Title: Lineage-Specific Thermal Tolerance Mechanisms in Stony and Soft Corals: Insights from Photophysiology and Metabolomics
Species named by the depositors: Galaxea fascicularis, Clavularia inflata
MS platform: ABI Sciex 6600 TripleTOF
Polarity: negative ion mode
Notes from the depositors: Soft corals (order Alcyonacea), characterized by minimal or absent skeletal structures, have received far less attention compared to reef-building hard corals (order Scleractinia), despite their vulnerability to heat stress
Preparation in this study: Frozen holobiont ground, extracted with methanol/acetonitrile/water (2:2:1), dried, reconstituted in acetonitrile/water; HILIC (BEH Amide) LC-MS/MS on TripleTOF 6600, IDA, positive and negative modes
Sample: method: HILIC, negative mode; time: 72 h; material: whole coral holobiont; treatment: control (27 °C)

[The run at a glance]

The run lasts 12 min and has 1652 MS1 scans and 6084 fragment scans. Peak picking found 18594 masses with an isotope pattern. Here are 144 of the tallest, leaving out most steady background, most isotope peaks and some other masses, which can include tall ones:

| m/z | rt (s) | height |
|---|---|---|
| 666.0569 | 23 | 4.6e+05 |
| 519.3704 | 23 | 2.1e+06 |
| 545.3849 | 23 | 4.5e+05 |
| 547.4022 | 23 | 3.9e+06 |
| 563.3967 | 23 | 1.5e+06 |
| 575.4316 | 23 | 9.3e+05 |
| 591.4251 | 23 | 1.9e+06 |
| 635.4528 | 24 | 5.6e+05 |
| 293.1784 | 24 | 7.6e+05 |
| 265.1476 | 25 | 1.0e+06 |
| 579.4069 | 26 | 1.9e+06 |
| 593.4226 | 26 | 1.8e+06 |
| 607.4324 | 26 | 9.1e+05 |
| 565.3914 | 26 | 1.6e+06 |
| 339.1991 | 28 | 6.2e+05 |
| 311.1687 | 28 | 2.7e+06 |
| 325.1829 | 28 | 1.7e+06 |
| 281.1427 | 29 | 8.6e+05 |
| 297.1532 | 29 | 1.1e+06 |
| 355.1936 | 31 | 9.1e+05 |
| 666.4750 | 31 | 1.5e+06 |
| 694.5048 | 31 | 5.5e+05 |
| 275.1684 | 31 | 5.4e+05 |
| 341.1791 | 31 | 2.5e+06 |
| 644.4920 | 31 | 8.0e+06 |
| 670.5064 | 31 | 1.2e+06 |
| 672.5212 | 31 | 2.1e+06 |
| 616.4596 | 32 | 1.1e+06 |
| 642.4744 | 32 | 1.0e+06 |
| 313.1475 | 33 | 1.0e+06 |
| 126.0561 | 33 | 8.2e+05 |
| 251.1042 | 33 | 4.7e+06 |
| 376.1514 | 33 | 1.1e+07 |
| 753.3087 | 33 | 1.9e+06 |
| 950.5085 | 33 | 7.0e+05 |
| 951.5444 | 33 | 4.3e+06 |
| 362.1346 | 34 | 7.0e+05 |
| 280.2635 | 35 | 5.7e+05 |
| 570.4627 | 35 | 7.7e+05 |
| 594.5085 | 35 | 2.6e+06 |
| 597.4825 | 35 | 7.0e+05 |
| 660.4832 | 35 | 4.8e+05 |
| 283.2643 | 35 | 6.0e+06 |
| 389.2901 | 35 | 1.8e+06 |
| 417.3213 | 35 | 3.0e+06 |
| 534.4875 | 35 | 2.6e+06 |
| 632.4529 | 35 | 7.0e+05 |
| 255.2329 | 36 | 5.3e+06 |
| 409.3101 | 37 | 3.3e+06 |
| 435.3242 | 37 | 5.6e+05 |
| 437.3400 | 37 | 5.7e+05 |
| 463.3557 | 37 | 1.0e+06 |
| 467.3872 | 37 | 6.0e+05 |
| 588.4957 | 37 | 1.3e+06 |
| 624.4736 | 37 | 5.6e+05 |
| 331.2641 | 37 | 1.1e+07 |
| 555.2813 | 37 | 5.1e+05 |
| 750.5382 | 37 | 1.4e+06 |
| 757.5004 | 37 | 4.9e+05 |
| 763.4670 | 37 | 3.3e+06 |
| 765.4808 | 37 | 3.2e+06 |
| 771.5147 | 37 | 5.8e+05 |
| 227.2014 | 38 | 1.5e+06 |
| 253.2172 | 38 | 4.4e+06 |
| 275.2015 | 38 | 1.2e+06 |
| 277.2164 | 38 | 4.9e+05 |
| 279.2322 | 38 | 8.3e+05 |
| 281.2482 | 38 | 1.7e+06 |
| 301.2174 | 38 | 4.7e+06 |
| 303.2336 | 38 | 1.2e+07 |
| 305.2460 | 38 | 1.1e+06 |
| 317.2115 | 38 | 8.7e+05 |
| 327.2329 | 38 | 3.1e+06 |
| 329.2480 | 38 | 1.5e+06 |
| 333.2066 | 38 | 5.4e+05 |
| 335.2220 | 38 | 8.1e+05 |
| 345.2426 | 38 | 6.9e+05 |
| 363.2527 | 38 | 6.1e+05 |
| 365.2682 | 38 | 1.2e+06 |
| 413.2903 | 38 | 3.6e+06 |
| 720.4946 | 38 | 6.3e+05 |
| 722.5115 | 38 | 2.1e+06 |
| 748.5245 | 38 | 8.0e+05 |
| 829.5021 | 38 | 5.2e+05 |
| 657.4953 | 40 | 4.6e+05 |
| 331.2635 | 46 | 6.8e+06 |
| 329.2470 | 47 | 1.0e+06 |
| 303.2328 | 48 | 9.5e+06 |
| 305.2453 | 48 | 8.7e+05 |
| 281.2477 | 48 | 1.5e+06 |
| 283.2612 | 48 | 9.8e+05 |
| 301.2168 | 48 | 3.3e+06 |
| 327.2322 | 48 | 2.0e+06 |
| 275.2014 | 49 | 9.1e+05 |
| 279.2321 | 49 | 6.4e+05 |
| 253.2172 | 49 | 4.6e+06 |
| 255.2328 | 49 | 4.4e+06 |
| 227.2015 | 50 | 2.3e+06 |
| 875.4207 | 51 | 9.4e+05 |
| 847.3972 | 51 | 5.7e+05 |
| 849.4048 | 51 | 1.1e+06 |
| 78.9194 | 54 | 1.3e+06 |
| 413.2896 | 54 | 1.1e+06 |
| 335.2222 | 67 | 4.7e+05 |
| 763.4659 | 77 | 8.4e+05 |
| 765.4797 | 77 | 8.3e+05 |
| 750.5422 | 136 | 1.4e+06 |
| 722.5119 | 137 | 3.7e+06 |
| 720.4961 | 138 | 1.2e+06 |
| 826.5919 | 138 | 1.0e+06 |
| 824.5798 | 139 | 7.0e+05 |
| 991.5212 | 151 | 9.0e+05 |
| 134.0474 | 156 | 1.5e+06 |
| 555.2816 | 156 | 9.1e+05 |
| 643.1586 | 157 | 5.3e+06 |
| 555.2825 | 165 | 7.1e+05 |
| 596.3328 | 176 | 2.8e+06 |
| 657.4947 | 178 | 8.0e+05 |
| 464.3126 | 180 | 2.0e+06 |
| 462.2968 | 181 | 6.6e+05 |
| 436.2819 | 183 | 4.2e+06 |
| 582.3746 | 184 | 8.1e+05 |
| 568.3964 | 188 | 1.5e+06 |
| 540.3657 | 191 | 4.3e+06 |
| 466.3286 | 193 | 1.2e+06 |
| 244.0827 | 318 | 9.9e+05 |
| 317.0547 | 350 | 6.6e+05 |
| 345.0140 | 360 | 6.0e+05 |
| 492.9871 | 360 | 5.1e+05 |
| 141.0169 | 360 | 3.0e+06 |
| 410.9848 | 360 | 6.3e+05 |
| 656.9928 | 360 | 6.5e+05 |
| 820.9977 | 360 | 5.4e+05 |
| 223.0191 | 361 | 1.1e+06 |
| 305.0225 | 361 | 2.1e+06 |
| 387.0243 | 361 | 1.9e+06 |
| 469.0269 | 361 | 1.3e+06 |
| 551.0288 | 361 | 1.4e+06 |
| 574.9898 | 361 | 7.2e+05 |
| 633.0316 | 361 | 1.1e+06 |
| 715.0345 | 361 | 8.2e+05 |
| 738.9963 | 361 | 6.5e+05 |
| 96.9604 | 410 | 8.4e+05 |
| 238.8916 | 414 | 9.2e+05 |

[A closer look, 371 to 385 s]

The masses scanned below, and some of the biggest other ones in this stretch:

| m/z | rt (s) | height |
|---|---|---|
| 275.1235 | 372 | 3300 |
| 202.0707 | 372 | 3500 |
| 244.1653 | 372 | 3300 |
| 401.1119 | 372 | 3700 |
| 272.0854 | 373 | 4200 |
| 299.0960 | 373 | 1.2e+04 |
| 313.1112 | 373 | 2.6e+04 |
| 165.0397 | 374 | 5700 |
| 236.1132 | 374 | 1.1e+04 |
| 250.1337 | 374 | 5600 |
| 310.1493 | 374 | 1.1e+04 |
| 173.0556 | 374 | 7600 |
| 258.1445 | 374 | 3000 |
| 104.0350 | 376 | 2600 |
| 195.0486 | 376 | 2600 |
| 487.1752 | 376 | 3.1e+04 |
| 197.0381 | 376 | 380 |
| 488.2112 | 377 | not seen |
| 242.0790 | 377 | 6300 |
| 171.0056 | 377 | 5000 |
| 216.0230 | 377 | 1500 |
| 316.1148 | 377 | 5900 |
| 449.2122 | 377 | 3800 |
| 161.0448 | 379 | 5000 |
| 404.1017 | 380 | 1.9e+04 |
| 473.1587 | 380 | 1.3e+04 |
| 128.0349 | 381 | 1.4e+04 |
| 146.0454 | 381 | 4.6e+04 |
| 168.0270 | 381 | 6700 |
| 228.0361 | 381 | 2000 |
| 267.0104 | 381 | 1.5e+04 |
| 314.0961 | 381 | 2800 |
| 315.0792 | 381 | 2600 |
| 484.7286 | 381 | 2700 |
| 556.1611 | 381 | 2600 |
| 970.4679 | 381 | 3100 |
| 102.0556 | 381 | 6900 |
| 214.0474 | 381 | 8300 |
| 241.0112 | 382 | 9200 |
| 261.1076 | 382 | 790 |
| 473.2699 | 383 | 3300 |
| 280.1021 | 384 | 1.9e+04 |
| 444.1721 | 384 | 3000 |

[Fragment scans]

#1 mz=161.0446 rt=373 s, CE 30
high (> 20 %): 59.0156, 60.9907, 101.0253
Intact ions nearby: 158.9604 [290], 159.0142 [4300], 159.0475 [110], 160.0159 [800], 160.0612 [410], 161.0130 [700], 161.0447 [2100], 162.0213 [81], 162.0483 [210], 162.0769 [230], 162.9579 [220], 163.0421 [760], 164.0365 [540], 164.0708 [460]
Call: Tentative composition C6H9O5-. Much of the strong signal is not assigned to this ion.

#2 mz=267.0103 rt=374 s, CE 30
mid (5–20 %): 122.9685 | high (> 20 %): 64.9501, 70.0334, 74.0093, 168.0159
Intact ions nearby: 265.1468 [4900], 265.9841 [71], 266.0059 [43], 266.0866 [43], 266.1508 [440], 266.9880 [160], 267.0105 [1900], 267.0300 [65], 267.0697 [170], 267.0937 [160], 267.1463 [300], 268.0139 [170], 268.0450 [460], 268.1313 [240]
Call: The ion is C7H11N2O5S2-. This scan alone may not settle the call. Much of the strong signal is not assigned to this ion.

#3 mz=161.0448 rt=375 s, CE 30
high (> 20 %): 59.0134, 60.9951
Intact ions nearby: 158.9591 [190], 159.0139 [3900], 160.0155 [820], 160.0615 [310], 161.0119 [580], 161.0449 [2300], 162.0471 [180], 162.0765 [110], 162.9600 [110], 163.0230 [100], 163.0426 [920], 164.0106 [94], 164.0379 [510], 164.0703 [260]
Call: The ion is C6H9O5-.
Peak assignments: 59.0134 = C2H3O2-

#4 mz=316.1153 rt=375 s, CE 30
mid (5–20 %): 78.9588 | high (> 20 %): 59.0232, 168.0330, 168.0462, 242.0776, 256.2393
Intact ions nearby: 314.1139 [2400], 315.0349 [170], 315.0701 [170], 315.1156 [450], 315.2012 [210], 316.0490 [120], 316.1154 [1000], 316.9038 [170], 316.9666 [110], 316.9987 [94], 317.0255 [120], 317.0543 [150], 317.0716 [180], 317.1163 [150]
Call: The ion is C10H23NO8P-. This scan alone may not settle the call. Much of the strong signal is not assigned to this ion.

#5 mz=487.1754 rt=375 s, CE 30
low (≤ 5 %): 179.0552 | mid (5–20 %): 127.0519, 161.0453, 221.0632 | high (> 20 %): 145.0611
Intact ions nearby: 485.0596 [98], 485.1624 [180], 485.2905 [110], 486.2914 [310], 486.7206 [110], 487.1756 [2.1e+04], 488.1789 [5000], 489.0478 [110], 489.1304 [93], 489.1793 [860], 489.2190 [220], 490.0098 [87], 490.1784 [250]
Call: Ranked ion formulas (unconfirmed): C22H27N6O5S-, score 0.09. Small ions: 145.0611 C5H9N2O3-.

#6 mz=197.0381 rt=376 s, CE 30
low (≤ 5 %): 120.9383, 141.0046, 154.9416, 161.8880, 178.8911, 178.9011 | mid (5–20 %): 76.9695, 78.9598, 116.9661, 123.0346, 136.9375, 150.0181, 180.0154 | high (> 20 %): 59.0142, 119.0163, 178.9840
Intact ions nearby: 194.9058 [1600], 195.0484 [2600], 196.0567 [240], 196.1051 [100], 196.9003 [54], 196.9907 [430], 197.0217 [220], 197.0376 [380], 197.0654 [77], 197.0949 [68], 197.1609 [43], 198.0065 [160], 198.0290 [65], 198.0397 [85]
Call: Ranked ion formulas (unconfirmed): C9H10O3P-, score 0.22. Small ions: 59.0142 C2H3O2-. The spectrum may be mixed.

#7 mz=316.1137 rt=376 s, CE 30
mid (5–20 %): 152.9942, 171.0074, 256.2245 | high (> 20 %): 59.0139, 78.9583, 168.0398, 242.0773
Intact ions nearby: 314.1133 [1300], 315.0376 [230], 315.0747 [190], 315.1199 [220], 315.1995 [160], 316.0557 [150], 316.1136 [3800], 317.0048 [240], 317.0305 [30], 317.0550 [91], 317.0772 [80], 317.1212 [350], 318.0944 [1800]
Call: Ranked ion formulas (unconfirmed): C12H18N3O7-, score 0.58. Top candidate: [M-H]- of C12H19N3O7. If C12H18N3O7-: fragment formulas: 242.0773 C9H12N3O5-, 59.0139 C2H3O2-.

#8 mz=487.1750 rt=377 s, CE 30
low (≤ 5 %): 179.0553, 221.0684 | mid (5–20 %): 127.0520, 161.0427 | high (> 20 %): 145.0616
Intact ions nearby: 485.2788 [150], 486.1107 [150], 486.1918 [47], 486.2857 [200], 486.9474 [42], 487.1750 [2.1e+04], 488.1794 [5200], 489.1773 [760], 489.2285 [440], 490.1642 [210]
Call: Ranked ion formulas (unconfirmed): C21H31N2O9S-, score 0.22.

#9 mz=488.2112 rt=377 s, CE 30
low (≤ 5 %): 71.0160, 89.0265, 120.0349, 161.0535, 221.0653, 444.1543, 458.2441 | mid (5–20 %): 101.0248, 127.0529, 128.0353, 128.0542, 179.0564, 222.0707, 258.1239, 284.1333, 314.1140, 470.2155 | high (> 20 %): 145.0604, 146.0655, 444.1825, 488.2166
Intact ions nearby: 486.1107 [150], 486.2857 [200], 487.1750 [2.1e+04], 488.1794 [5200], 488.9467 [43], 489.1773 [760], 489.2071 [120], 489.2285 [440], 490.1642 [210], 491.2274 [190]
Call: Small ions: 128.0353 C5H6NO3-, 101.0248 C4H5O3-.

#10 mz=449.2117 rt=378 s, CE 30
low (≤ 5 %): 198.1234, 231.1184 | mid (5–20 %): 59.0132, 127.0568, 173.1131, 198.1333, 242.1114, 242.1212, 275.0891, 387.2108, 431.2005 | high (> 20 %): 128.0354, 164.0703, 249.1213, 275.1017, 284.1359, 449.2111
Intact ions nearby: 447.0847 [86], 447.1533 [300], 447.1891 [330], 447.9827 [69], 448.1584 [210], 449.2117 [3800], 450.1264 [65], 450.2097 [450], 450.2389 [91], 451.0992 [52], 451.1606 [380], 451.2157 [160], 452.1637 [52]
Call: Small ions: 128.0354 C5H6NO3-, 59.0132 C2H3O2-.

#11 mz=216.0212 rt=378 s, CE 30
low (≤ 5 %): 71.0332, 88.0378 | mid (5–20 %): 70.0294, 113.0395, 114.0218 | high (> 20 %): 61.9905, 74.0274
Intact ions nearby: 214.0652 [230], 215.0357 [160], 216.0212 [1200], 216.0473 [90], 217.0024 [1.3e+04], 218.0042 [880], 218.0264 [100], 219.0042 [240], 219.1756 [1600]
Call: Small ions: 113.0395 C9H5-.

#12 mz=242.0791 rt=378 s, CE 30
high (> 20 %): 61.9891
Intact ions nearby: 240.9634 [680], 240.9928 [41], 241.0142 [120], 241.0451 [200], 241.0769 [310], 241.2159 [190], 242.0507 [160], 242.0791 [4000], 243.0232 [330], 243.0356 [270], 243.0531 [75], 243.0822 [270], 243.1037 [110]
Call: The ion is C7H17NO6P-. Likely class: Organic phosphoric acids and derivatives. This scan alone may not settle the call.

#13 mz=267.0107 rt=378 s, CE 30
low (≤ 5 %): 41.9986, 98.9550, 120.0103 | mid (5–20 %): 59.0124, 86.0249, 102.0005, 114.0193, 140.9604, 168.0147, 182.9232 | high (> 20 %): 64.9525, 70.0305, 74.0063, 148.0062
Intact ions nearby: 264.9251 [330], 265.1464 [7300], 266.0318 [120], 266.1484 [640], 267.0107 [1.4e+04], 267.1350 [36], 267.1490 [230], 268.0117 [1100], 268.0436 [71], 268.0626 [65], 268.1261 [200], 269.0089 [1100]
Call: Likely formula C7H12N2O5S2 ([M-H]-, ion C7H11N2O5S2-). Likely class: Carboxylic acids and derivatives.
Structure candidates for C7H12N2O5S2 [M-H]-, most likely first: NC(CSSCC(NC=O)C(=O)O)C(=O)O (in silico): 0.17; NC(CSSCC(N)(C=O)C(=O)O)C(=O)O: 0.05; NC(CSSC(C=O)C(N)C(=O)O)C(=O)O: 0.04; other: 0.74
Peak assignments: 168.0147 = C4H10NO2S2-; 148.0062 = C4H6NO3S-; 114.0193 = C4H4NO3-; 86.0249 = C3H4NO2-; 74.0063 = C2H4NS-; 70.0305 = C3H4NO-; 64.9525 = HS2-

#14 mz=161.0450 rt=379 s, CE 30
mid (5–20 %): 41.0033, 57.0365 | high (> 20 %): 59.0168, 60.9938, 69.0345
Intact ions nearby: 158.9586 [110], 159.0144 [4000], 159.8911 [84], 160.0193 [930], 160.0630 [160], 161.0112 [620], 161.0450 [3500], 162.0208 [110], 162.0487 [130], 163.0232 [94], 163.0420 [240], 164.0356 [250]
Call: Likely formula C6H10O5 ([M-H]-, ion C6H9O5-).
Structure candidates for C6H10O5 [M-H]-, most likely first: 4-(2-hydroperoxyethyl)-5-methyl-1,3-dioxolan-2-one, CC1OC(=O)OC1CCOO: 0.15; other: 0.85
Peak assignments: 69.0345 = C4H5O-; 60.9938 = CHO3-; 41.0033 = C2HO-

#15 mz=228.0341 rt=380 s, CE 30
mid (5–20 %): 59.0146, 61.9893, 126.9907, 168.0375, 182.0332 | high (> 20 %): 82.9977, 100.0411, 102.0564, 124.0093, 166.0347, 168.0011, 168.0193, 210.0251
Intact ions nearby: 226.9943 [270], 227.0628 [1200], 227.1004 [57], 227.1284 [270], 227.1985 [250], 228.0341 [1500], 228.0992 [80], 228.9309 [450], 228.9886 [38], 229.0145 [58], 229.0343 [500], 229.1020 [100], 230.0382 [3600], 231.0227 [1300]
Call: Neutral losses: H2O to 210.0251. Small ions: 102.0564 C4H8NO2-, 100.0411 C4H6NO2-, 59.0146 C2H3O2-.

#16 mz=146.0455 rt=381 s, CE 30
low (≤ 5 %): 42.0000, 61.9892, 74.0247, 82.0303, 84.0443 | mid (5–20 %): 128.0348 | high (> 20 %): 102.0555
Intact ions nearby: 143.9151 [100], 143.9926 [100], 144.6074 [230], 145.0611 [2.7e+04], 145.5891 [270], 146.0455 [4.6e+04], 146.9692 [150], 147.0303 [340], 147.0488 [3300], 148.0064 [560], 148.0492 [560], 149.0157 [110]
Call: [M-H]- of glutamic acid (C5H9NO4); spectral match. NC(CCC(=O)O)C(=O)O A positional isomer or stereoisomer could give the same spectrum.
Peak assignments: 128.0348 = C5H6NO3-; 102.0555 = C4H8NO2-; 74.0247 = C2H4NO2- glycinate

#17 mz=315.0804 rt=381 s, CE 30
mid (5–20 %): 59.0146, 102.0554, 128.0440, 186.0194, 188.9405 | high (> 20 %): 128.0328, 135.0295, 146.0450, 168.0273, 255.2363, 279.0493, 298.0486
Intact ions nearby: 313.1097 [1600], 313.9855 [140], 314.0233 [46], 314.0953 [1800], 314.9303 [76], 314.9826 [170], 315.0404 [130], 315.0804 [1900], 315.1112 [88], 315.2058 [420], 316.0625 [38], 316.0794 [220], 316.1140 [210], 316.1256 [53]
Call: Elutes with scan 16, and the two masses fit one molecule, C5H9NO4, as [M-H]- there and [2M+Na-2H]- here. Going by this scan only: Small ions: 102.0554 C4H8NO2-, 59.0146 C2H3O2-.

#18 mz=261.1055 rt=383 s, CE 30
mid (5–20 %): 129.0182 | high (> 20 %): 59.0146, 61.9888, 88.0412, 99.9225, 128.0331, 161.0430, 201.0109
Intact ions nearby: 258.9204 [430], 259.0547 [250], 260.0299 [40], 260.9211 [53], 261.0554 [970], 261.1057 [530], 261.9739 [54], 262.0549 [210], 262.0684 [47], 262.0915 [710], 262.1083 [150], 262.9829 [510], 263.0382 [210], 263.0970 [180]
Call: Small ions: 59.0146 C2H3O2-. The spectrum may be mixed.

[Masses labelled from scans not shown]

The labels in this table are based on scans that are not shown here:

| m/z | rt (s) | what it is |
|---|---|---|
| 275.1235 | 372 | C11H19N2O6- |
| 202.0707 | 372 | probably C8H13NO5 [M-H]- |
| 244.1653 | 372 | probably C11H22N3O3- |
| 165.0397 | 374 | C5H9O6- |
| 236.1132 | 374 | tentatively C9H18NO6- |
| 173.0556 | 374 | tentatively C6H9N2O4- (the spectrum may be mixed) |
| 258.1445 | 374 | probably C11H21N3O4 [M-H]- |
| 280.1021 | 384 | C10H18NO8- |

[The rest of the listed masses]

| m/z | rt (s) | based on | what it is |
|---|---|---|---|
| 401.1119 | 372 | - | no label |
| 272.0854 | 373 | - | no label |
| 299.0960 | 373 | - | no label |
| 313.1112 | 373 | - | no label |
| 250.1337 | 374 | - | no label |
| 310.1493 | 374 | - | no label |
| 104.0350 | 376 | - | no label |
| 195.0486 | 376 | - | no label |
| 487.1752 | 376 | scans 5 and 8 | no label |
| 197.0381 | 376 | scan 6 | no label |
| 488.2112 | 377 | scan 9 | no label |
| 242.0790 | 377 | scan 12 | probably C7H17NO6P- |
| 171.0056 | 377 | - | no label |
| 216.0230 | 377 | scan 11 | no label |
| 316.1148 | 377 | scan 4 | probably C10H23NO8P- (the spectrum may be mixed) |
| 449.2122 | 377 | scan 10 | no label |
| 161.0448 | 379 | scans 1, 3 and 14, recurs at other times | probably C6H10O5 [M-H]- (perhaps background, or a peak's tail) |
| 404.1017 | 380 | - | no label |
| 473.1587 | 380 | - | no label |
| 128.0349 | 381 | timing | probably [M-H-H2O]- of the molecule that gives 146.0454 (putatively glutamic acid) |
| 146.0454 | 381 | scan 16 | putatively glutamic acid, C5H9NO4 [M-H]- |
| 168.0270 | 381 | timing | probably [M+Na-2H]- of the molecule that gives 146.0454 (putatively glutamic acid) |
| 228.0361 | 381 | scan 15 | no label |
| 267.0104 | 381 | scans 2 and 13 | probably C7H12N2O5S2 [M-H]- |
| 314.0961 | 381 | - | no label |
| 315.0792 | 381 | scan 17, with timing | probably [2M+Na-2H]- of the molecule that gives 146.0454 (putatively glutamic acid) |
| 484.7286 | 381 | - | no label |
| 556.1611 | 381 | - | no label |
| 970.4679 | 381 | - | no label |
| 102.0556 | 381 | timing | probably an in-source fragment of the molecule that gives 146.0454 (putatively glutamic acid) |
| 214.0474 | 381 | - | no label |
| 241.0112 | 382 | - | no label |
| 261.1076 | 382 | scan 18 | no label |
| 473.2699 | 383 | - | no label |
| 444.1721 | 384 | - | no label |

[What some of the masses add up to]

- At 381 s, 5 masses probably come from one molecule, putatively glutamic acid (C5H9NO4): 146.0454 [M-H]-, 168.0270 [M+Na-2H]-, 128.0349 [M-H-H2O]-, 315.0792 [2M+Na-2H]- and 102.0556 fragment.